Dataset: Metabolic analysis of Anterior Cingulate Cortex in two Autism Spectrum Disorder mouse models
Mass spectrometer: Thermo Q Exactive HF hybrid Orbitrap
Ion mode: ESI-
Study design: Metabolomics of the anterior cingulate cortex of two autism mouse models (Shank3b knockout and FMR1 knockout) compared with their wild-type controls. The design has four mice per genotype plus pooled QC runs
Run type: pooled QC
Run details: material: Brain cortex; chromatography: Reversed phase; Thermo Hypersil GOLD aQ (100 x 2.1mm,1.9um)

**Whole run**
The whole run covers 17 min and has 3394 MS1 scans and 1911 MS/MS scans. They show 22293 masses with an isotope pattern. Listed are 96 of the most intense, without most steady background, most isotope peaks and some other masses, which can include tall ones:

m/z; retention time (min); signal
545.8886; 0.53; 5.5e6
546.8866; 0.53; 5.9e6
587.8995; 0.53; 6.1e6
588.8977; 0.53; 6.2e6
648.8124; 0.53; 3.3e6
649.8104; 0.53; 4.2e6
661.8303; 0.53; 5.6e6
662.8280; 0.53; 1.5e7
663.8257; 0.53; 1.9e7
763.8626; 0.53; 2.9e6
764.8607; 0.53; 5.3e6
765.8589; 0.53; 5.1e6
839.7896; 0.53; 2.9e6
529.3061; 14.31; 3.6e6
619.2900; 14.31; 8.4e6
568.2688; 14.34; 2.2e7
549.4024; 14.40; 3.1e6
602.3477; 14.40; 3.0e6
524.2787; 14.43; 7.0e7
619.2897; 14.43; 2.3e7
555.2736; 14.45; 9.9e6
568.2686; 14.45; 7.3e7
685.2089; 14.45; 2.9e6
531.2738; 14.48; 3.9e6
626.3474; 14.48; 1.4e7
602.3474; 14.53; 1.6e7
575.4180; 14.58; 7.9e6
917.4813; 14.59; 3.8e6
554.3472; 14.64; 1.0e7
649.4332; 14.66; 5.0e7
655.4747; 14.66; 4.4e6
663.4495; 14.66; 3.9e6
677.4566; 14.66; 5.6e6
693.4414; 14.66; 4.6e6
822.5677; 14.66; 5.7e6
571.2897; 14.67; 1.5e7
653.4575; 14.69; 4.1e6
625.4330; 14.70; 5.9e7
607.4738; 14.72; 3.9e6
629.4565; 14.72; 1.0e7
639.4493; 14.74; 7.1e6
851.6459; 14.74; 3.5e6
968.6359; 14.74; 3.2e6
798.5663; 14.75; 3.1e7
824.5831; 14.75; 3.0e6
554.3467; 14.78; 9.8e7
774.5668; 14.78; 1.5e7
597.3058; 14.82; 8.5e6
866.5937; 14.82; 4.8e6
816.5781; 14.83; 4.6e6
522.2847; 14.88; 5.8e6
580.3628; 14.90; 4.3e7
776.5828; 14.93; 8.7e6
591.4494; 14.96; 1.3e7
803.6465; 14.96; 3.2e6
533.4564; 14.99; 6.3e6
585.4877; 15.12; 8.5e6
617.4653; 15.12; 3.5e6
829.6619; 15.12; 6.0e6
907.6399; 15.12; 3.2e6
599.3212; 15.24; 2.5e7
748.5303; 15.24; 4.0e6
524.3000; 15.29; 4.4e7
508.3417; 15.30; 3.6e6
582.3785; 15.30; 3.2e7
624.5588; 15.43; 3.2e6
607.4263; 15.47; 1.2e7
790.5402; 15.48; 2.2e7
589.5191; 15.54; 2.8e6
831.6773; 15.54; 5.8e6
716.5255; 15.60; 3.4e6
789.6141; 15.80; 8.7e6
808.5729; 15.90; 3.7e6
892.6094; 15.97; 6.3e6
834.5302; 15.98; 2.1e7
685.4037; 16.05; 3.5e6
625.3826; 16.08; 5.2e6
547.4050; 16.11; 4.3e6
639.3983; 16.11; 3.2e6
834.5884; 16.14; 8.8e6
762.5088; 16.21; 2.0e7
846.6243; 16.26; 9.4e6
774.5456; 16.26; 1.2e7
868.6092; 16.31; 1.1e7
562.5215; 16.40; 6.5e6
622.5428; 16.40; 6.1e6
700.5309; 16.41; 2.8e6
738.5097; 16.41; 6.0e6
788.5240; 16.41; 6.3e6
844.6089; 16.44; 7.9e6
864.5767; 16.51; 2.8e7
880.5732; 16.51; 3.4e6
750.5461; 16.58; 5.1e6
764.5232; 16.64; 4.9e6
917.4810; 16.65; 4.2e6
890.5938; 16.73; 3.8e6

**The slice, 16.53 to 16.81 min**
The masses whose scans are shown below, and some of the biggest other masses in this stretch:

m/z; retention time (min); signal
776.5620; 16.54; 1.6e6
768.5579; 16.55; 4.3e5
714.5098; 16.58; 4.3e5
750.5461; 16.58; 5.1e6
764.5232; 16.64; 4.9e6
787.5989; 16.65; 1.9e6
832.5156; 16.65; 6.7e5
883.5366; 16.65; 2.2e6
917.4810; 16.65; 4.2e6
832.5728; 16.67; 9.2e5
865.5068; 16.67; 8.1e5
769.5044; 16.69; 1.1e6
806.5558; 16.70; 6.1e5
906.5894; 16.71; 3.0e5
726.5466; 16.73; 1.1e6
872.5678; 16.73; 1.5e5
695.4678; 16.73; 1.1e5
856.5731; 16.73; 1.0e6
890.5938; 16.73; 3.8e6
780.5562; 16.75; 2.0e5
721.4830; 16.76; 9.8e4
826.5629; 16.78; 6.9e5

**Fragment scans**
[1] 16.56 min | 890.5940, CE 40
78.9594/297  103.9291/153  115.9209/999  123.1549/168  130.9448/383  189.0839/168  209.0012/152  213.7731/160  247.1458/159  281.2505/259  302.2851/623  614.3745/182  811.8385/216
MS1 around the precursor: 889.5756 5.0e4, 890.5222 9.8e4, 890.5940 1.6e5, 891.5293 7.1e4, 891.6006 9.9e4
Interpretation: Ion formula probably C50H85NO10P-. Much of the strong signal is not assigned to this ion.

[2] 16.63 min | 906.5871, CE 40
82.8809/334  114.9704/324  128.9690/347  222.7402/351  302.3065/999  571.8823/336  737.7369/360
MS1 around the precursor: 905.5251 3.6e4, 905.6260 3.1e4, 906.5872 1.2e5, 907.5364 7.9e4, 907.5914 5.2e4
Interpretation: Ion formula probably C50H85NO11P-. A better scan would help confirm this. Much of the strong signal is not assigned to this ion.

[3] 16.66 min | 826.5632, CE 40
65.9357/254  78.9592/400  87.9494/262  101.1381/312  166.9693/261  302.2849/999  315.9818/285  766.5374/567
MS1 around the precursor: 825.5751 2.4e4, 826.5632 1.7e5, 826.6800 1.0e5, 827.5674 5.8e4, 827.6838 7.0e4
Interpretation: Ion formula probably C45H81NO10P-.

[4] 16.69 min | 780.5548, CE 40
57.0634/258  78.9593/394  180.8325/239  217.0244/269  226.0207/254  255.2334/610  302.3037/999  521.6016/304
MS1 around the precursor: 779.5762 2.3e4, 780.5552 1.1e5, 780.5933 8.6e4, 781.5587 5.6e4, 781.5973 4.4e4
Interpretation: Ion formula probably C44H79NO8P-. A better scan would help confirm this. The spectrum may be mixed.

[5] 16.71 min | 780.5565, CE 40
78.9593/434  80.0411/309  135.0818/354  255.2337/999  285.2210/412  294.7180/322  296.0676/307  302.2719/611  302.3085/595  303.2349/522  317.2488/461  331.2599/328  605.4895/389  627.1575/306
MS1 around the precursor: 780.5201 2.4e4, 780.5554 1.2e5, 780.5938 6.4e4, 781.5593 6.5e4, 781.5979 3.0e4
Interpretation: Likely the lipid PC 36:4 (C44H80NO8P, [M-H]-).

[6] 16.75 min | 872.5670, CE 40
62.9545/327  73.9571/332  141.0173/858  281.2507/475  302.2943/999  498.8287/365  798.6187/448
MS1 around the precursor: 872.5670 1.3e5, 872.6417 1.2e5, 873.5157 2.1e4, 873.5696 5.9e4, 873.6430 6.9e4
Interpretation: Ion formula probably C46H83NO12P-. Much of the strong signal is not assigned to this ion. The spectrum may be mixed.

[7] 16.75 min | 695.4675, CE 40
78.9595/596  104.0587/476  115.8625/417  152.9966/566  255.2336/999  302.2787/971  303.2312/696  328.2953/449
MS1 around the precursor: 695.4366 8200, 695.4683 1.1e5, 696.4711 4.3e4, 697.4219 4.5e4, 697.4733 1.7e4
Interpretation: Likely the lipid PA 36:4 (C39H69O8P, [M-H]-).

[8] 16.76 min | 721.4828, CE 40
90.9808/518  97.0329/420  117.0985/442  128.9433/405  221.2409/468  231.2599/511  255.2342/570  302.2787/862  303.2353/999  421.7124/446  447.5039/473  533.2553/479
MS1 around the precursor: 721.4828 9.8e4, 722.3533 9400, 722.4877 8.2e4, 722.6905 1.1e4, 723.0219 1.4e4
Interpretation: Ion formula probably C41H70O8P-. Much of the strong signal is not assigned to this ion.

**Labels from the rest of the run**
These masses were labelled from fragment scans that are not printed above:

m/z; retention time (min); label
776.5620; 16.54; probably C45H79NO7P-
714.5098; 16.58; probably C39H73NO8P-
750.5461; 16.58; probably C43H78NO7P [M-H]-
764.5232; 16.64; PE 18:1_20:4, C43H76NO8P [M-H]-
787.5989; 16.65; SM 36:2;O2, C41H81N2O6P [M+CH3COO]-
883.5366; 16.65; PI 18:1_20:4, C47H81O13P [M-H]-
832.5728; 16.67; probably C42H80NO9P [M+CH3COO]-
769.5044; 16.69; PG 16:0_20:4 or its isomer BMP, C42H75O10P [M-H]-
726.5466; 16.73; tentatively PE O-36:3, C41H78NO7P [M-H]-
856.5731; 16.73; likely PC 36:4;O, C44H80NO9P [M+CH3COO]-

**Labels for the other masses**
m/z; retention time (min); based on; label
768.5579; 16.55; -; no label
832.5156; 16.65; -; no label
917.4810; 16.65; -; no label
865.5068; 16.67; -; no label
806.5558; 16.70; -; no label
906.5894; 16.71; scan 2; tentatively C50H85NO11P- (the spectrum may be mixed)
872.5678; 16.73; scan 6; tentatively C46H83NO12P- (the spectrum may be mixed)
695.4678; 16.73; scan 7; likely PA 36:4, C39H69O8P [M-H]-
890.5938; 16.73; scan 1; tentatively C50H85NO10P- (the spectrum may be mixed)
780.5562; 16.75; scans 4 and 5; likely PC 36:4, C44H80NO8P [M-H]-
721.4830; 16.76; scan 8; tentatively C41H70O8P- (the spectrum may be mixed)
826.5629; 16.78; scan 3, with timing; probably [M+HCOO]- of the molecule that gives 780.5562 (likely PC 36:4)

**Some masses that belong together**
- At 16.75 min, 2 masses probably come from one molecule, likely PC 36:4 (C44H80NO8P): 780.5562 [M-H]- and 826.5629 [M+HCOO]-.